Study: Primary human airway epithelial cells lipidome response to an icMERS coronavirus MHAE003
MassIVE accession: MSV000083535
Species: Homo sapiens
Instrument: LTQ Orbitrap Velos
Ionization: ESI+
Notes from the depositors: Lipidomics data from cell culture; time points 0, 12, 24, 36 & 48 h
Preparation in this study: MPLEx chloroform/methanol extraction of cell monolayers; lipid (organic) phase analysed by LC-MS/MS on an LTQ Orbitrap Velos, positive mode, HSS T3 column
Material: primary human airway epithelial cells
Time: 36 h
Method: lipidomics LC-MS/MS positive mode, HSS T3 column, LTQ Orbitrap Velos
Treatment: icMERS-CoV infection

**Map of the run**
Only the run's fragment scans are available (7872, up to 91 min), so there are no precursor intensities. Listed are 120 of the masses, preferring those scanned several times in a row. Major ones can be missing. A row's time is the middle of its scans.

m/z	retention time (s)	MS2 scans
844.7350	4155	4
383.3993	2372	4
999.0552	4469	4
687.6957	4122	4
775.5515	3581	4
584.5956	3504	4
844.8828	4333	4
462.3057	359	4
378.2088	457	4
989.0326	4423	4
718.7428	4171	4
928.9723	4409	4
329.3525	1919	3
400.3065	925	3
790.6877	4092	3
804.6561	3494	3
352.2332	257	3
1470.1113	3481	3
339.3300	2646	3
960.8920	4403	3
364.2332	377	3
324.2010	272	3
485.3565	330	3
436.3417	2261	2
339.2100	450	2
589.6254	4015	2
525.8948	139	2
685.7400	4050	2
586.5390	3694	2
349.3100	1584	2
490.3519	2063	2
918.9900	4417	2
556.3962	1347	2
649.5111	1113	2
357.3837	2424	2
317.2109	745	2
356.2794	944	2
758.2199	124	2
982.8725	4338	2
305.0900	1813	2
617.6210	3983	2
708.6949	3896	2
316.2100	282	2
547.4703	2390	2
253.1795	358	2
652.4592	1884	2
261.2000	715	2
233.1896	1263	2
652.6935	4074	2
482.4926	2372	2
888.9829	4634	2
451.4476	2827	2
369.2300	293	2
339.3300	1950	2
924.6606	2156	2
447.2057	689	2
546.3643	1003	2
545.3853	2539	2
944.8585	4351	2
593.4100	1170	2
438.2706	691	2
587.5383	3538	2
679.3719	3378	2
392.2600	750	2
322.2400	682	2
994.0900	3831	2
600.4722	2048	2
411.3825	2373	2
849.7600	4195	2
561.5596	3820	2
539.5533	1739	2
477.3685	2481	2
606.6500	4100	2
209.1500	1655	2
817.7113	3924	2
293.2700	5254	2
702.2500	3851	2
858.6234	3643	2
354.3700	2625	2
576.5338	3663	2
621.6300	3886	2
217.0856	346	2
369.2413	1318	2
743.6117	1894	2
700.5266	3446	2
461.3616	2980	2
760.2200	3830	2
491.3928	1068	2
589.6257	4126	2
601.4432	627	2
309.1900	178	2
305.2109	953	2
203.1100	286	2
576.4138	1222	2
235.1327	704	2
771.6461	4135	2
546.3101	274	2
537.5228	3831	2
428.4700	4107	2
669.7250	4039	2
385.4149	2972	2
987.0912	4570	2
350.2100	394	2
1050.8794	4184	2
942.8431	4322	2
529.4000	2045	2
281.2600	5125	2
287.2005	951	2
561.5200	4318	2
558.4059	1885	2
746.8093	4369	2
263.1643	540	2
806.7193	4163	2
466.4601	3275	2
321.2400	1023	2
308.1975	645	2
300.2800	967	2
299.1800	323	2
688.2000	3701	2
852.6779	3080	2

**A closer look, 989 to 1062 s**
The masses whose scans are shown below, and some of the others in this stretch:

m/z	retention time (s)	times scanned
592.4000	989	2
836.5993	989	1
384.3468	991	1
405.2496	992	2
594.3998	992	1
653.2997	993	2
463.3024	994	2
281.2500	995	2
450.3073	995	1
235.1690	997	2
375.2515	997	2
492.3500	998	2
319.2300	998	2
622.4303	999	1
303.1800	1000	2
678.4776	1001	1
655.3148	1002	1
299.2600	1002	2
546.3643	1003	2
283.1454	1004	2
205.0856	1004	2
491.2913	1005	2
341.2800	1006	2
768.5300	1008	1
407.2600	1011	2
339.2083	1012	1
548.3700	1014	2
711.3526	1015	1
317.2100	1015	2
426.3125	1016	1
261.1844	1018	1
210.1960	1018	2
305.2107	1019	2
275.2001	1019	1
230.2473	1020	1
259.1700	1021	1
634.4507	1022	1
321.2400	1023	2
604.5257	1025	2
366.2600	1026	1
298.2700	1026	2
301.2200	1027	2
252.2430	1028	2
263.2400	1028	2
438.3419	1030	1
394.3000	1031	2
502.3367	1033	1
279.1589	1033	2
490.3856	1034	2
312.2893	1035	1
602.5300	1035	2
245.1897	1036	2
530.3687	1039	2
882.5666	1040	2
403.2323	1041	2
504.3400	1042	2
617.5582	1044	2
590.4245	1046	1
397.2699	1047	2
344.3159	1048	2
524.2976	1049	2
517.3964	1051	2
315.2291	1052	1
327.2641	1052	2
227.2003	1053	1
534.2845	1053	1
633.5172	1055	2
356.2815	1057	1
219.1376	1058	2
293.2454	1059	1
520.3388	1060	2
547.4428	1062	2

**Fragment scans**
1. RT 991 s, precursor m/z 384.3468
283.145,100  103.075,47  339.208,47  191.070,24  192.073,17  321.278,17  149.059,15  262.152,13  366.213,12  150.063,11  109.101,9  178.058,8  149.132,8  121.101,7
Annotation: Ion formula probably C23H46NO3+. A better scan would help confirm this.

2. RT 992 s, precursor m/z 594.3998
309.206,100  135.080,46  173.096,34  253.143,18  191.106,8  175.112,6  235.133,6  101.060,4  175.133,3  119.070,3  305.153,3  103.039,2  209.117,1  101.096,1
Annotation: C33H56NO8+; most likely C33H52O8 as [M+NH4]+. No structure assigned. Estimated probability 0.99. Class: Benzene and substituted derivatives.
Candidates for C33H52O8 [M+NH4]+, with the chance of each: CCCCOCCOCC(O)COc1ccc(C(C)(C)c2ccc(OCC(O)COCCOCCCC)cc2)cc1 (in silico) 0.21; none of these 0.79
Annotated peaks: m/z 101.060 C5H9O2+; m/z 135.080 C9H11O+; m/z 173.096 C12H13O+; m/z 175.112 C12H15O+; m/z 191.106 C12H15O2+; m/z 235.133 C14H19O3+; m/z 253.143 C14H21O4+; m/z 309.206 C18H29O4+

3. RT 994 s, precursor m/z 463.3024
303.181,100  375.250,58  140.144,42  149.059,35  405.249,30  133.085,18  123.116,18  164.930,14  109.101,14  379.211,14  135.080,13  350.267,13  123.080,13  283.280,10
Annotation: Fragments with one fitting formula: 140.144 C9H18N+, 123.116 C9H15+, 109.101 C8H13+. No confident formula. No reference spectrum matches.

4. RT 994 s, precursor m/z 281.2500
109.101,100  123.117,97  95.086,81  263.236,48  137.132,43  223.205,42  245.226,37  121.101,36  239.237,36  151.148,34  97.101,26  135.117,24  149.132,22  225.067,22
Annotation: No confident formula. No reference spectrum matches.

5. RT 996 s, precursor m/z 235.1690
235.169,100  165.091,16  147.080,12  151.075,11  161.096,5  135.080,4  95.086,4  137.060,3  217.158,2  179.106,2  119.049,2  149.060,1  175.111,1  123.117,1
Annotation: C15H23O2+; most likely C15H22O2 as [M+H]+. No structure assigned. Estimated probability 0.96. Class: Organooxygen compounds.
Annotated peaks: m/z 95.086 C7H11+; m/z 119.049 C8H7O+; m/z 123.117 C9H15+; m/z 135.080 C9H11O+; m/z 137.060 C8H9O2+; m/z 147.080 C10H11O+; m/z 149.060 C9H9O2+; m/z 151.075 C9H11O2+; m/z 161.096 C11H13O+; m/z 165.091 C10H13O2+; m/z 175.111 C12H15O+; m/z 179.106 C11H15O2+; m/z 217.158 C15H21O+; m/z 235.169 precursor

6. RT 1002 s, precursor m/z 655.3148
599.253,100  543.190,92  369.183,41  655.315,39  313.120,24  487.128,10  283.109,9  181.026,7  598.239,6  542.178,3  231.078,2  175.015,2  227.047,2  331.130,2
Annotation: Neutral losses: C4H8 to 599.253. Candidate ion formulas, none certain: C40H44N2NaO5+, score 0.19. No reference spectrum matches.

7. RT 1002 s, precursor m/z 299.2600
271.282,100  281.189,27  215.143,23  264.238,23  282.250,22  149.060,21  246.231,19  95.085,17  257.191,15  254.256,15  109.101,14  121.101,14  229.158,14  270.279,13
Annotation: Fragments with one fitting formula: 109.101 C8H13+, 95.085 C7H11+. No confident formula. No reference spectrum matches.

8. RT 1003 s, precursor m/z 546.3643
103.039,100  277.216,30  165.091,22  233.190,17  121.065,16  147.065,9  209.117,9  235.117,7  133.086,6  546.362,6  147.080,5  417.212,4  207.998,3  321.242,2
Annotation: C28H52NO9+; most likely C28H48O9 as [M+NH4]+. No structure assigned. Estimated probability 0.99. Class: Benzene and substituted derivatives.
Candidates for C28H48O9 [M+NH4]+, with the chance of each: CC(C)(C)CC(C)(C)c1ccc(OCCOCCOCCOCCOCCOCCOCC(=O)O)cc1 (in silico) 0.21; none of these 0.79
Annotated peaks: m/z 103.039 C4H7O3+; m/z 121.065 C8H9O+; m/z 133.086 C6H13O3+; m/z 147.065 C6H11O4+; m/z 147.080 C10H11O+; m/z 165.091 C10H13O2+; m/z 209.117 C12H17O3+; m/z 233.190 C16H25O+; m/z 235.117 C10H19O6+; m/z 277.216 C18H29O2+; m/z 417.212 C20H33O9+; m/z 546.362 precursor

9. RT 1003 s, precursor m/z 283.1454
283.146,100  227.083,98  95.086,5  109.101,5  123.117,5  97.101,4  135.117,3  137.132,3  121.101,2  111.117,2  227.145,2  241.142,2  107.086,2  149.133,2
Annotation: Neutral losses: C4H8 to 227.083. Fragments with one fitting formula: 123.117 C9H15+, 109.101 C8H13+, 95.086 C7H11+. Candidate ion formulas, none certain: C16H24ClO2+, score 0.14. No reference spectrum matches.

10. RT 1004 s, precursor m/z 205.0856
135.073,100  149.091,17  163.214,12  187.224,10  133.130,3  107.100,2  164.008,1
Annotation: Ion formula C12H13O3+; adduct and structure open. A better scan would help confirm this. Much of the strong signal is not assigned to this ion.

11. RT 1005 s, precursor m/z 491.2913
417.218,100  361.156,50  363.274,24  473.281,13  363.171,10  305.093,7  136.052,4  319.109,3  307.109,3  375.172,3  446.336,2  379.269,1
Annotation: Neutral losses: H2O to 473.281. Candidate ion formulas, none certain: C27H43N2O4S+, score 0.47. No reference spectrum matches.

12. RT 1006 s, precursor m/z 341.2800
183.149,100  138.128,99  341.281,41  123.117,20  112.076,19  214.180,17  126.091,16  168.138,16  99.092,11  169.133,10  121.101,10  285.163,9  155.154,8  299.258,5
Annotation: Ion formula probably C19H37N2O3+. Estimated probability 0.63.
Annotated peaks: m/z 99.092 C5H11N2+; m/z 112.076 C6H10NO+; m/z 121.101 C9H13+; m/z 123.117 C9H15+; m/z 126.091 C7H12NO+; m/z 138.128 C9H16N+; m/z 155.154 C9H19N2+; m/z 168.138 C10H18NO+; m/z 169.133 C9H17N2O+; m/z 183.149 C10H19N2O+; m/z 214.180 C12H24NO2+; m/z 299.258 C18H35O3+; m/z 341.281 precursor

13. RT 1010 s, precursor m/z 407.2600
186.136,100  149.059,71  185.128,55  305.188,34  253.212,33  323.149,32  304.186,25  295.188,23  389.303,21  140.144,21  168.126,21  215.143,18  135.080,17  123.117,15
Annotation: Fragments with one fitting formula: 140.144 C9H18N+, 123.117 C9H15+. No confident formula. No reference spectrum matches.

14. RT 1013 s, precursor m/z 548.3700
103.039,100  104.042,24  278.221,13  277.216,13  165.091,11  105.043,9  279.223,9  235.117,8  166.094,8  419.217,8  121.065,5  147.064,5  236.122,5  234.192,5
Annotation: Ion formula probably C28H55NO7P+. A better scan would help confirm this. Estimated probability 0.63.
Annotated peaks: m/z 103.039 C4H7O3+; m/z 121.065 C8H9O+; m/z 147.064 C6H11O4+; m/z 165.091 C10H13O2+; m/z 277.216 C18H29O2+; m/z 419.217 C20H36O7P+

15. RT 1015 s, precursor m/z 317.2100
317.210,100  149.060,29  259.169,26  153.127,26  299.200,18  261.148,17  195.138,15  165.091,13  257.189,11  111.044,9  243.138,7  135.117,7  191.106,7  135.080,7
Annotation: Ion formula C20H29O3+; adduct and structure open. Estimated probability 0.99.
Annotated peaks: m/z 111.044 C6H7O2+; m/z 135.080 C9H11O+; m/z 135.117 C10H15+; m/z 149.060 C9H9O2+; m/z 153.127 C10H17O+; m/z 165.091 C10H13O2+; m/z 191.106 C12H15O2+; m/z 195.138 C12H19O2+; m/z 243.138 C16H19O2+; m/z 257.189 C18H25O+; m/z 259.169 C17H23O2+; m/z 261.148 C16H21O3+; m/z 299.200 C20H27O2+; m/z 317.210 precursor

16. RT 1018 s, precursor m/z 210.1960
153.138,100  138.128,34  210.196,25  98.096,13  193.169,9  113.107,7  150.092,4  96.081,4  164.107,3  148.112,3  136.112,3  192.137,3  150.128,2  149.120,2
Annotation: C12H24N3+; most likely C12H23N3 as [M+H]+. No structure assigned. Estimated probability 0.85.
Annotated peaks: m/z 98.096 C6H12N+; m/z 113.107 C6H13N2+; m/z 138.128 C9H16N+; m/z 153.138 C9H17N2+; m/z 193.169 C12H21N2+; m/z 210.196 precursor

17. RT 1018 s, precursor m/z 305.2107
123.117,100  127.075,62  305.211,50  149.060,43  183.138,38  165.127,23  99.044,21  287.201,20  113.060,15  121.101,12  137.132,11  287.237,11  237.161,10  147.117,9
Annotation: Ion formula C19H29O3+; adduct and structure open. Estimated probability 0.98.
Annotated peaks: m/z 99.044 C5H7O2+; m/z 113.060 C6H9O2+; m/z 121.101 C9H13+; m/z 123.117 C9H15+; m/z 127.075 C7H11O2+; m/z 137.132 C10H17+; m/z 147.117 C11H15+; m/z 149.060 C9H9O2+; m/z 165.127 C11H17O+; m/z 183.138 C11H19O2+; m/z 287.201 C19H27O2+; m/z 305.211 precursor

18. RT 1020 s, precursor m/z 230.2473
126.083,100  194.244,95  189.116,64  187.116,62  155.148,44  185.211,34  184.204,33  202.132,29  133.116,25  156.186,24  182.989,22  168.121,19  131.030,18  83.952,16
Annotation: Ion formula C14H32NO+; adduct and structure open. Much of the strong signal is not assigned to this ion.

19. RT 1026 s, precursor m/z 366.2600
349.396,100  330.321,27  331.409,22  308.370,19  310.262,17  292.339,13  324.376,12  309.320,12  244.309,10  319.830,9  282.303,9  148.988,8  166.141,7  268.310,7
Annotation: Ion formula probably C21H36NO4+. A better scan would help confirm this.

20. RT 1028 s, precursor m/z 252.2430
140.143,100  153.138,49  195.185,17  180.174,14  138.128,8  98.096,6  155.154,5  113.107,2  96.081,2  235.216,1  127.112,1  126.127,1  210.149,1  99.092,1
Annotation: C15H30N3+; most likely C15H29N3 as [M+H]+. No structure assigned. Estimated probability 0.98.
Annotated peaks: m/z 98.096 C6H12N+; m/z 138.128 C9H16N+; m/z 140.143 C9H18N+; m/z 153.138 C9H17N2+; m/z 155.154 C9H19N2+; m/z 180.174 C12H22N+; m/z 195.185 C12H23N2+

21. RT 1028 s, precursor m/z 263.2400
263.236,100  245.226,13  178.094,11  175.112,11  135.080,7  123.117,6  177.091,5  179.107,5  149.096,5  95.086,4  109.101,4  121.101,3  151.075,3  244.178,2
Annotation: No confident formula. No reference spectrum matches.

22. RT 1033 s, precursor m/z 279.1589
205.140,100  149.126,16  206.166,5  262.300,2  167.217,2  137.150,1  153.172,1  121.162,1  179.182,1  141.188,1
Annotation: Ion formula C16H23O4+; adduct and structure open. A better scan would help confirm this. Much of the strong signal is not assigned to this ion.

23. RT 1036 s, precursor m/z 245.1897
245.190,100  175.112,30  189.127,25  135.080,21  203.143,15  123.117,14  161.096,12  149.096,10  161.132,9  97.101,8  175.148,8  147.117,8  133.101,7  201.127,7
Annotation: Ion formula C17H25O+; adduct and structure open. Estimated probability 0.93.
Annotated peaks: m/z 97.101 C7H13+; m/z 123.117 C9H15+; m/z 133.101 C10H13+; m/z 135.080 C9H11O+; m/z 147.117 C11H15+; m/z 149.096 C10H13O+; m/z 161.096 C11H13O+; m/z 161.132 C12H17+; m/z 175.112 C12H15O+; m/z 175.148 C13H19+; m/z 189.127 C13H17O+; m/z 201.127 C14H17O+; m/z 203.143 C14H19O+; m/z 245.190 precursor

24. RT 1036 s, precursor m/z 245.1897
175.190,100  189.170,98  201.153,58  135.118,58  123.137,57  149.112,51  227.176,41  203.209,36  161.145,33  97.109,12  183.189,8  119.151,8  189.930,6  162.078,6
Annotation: Ion formula C17H25O+; adduct and structure open. A better scan would help confirm this. Much of the strong signal is not assigned to this ion.

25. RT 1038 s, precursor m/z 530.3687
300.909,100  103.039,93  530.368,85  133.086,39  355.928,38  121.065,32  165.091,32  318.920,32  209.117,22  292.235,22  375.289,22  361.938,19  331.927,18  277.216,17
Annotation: Ion formula probably C28H52NO8+.

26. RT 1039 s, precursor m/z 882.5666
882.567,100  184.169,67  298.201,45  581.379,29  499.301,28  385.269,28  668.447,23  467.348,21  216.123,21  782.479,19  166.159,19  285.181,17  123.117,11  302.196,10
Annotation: Fragments with one fitting formula: 166.159 C11H20N+, 123.117 C9H15+. No confident formula. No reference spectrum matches.

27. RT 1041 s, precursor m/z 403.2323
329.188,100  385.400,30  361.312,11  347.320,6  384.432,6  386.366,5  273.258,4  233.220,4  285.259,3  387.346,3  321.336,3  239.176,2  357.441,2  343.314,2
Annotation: Ion formula probably C21H31N4O4+. Estimated probability 0.57.
Annotated peaks: m/z 329.188 C19H25N2O3+

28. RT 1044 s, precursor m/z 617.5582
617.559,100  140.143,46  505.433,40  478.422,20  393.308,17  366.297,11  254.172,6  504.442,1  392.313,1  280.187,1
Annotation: Reads as inorganic or metal-containing ion. A better scan would help confirm this. Estimated probability 0.78.

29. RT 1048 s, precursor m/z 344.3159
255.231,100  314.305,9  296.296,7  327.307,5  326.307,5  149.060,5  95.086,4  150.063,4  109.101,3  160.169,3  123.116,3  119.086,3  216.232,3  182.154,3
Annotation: Ion formula probably C20H42NO3+. Estimated probability 0.89.
Annotated peaks: m/z 255.231 C16H31O2+; m/z 296.296 C19H38NO+; m/z 314.305 C19H40NO2+; m/z 326.307 C20H40NO2+

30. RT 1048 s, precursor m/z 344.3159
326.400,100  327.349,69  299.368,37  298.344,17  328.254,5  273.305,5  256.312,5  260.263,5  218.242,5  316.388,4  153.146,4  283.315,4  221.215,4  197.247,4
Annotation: Ion formula probably C20H42NO3+. A better scan would help confirm this. Much of the strong signal is not assigned to this ion.

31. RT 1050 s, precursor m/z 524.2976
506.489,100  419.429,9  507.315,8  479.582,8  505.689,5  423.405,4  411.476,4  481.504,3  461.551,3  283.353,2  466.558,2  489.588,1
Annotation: Ion formula probably C24H47NO9P+. A better scan would help confirm this. Much of the strong signal is not assigned to this ion.

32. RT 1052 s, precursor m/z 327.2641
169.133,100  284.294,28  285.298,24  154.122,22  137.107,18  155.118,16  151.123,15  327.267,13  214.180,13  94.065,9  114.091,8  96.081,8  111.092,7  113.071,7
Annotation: Fragments with one fitting formula: 151.123 C9H15N2+, 137.107 C8H13N2+, 113.071 C5H9N2O+, 111.092 C6H11N2+, 96.081 C6H10N+, 94.065 C6H8N+. Candidate ion formulas, none certain: C18H35N2O3+, score 0.16. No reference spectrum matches.

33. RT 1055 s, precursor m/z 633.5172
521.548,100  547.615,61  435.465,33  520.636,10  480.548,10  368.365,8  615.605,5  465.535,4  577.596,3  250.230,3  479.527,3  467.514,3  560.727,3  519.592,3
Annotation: Reads as inorganic or metal-containing ion. A better scan would help confirm this. Estimated probability 0.76.

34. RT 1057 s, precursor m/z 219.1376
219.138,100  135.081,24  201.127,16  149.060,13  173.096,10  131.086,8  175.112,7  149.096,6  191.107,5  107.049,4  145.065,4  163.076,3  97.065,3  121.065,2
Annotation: Ion formula C14H19O2+; adduct and structure open. Estimated probability 0.99.
Annotated peaks: m/z 97.065 C6H9O+; m/z 107.049 C7H7O+; m/z 121.065 C8H9O+; m/z 131.086 C10H11+; m/z 135.081 C9H11O+; m/z 145.065 C10H9O+; m/z 149.060 C9H9O2+; m/z 149.096 C10H13O+; m/z 163.076 C10H11O2+; m/z 173.096 C12H13O+; m/z 175.112 C12H15O+; m/z 191.107 C12H15O2+; m/z 201.127 C14H17O+; m/z 219.138 precursor

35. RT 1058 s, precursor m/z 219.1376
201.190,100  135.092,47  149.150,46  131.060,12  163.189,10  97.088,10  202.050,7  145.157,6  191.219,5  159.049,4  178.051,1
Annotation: Ion formula C14H19O2+; adduct and structure open. A better scan would help confirm this. Much of the strong signal is not assigned to this ion.

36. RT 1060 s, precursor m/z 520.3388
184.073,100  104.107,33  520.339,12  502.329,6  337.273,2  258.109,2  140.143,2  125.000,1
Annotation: Lipid: LPC 18:2 (C26H50NO7P, [M+H]+).
Annotated peaks: m/z 104.107 C5H14NO+; m/z 184.073 C5H15NO4P+; m/z 502.329 C26H49NO6P+; m/z 520.339 precursor

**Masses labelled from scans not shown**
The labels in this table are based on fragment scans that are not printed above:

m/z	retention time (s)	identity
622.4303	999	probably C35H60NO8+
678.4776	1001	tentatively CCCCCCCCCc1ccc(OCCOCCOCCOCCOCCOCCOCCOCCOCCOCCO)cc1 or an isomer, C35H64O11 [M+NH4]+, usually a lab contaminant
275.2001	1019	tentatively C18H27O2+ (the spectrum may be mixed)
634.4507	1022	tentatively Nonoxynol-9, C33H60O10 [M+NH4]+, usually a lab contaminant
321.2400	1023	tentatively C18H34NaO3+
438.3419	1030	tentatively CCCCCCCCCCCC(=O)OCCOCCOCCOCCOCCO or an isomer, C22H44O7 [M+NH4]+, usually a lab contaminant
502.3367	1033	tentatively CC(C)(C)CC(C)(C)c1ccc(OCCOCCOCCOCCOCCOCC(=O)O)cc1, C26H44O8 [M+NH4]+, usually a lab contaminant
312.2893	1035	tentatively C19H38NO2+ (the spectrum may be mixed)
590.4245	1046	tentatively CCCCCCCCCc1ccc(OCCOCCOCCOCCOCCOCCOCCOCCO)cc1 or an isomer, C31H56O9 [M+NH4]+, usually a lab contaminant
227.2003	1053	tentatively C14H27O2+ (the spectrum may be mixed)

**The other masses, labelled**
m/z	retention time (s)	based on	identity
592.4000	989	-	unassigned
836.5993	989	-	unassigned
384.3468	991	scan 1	tentatively C23H46NO3+
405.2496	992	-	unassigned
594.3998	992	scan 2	probably C33H52O8 [M+NH4]+
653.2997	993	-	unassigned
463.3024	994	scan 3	unassigned
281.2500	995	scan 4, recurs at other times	unassigned (perhaps background, or a peak's tail)
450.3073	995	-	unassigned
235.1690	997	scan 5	probably C15H22O2 [M+H]+
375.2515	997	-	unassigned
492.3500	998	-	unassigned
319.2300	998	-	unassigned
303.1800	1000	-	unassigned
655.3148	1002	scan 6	unassigned
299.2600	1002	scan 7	unassigned
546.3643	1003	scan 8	probably C28H48O9 [M+NH4]+, in a PEG-type series, so probably a contaminant
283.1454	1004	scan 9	unassigned
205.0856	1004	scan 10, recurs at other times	probably C12H13O3+ (the spectrum may be mixed) (perhaps background, or a peak's tail)
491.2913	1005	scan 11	unassigned
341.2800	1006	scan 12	tentatively C19H37N2O3+
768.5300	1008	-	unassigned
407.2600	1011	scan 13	unassigned
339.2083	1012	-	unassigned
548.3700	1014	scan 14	tentatively C28H55NO7P+
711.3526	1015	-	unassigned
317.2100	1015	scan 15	C20H29O3+
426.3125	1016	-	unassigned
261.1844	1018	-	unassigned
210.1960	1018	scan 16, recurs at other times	probably C12H23N3 [M+H]+ (perhaps background, or a peak's tail)
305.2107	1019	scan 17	C19H29O3+
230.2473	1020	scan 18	probably C14H32NO+ (the spectrum may be mixed)
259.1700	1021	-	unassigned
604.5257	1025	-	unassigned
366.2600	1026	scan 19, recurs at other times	tentatively C21H36NO4+ (perhaps background, or a peak's tail)
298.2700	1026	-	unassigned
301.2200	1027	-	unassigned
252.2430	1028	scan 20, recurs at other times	probably C15H29N3 [M+H]+ (perhaps background, or a peak's tail)
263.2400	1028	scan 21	unassigned
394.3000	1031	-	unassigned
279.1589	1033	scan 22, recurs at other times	probably C16H23O4+ (the spectrum may be mixed) (perhaps background, or a peak's tail)
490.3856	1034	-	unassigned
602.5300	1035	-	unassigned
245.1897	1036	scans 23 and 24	C17H25O+
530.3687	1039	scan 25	tentatively C28H52NO8+
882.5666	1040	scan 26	unassigned
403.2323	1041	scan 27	tentatively C21H31N4O4+
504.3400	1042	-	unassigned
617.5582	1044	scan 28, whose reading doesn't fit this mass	unassigned
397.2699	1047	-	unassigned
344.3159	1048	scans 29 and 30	tentatively C20H42NO3+
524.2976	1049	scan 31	tentatively C24H47NO9P+ (the spectrum may be mixed)
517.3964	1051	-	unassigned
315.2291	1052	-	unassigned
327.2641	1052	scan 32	unassigned
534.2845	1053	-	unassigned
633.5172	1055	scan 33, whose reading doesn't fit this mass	unassigned
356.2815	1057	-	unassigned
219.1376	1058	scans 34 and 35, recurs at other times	C14H19O2+ (perhaps background, or a peak's tail)
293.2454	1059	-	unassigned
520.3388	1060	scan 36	LPC 18:2, C26H50NO7P [M+H]+
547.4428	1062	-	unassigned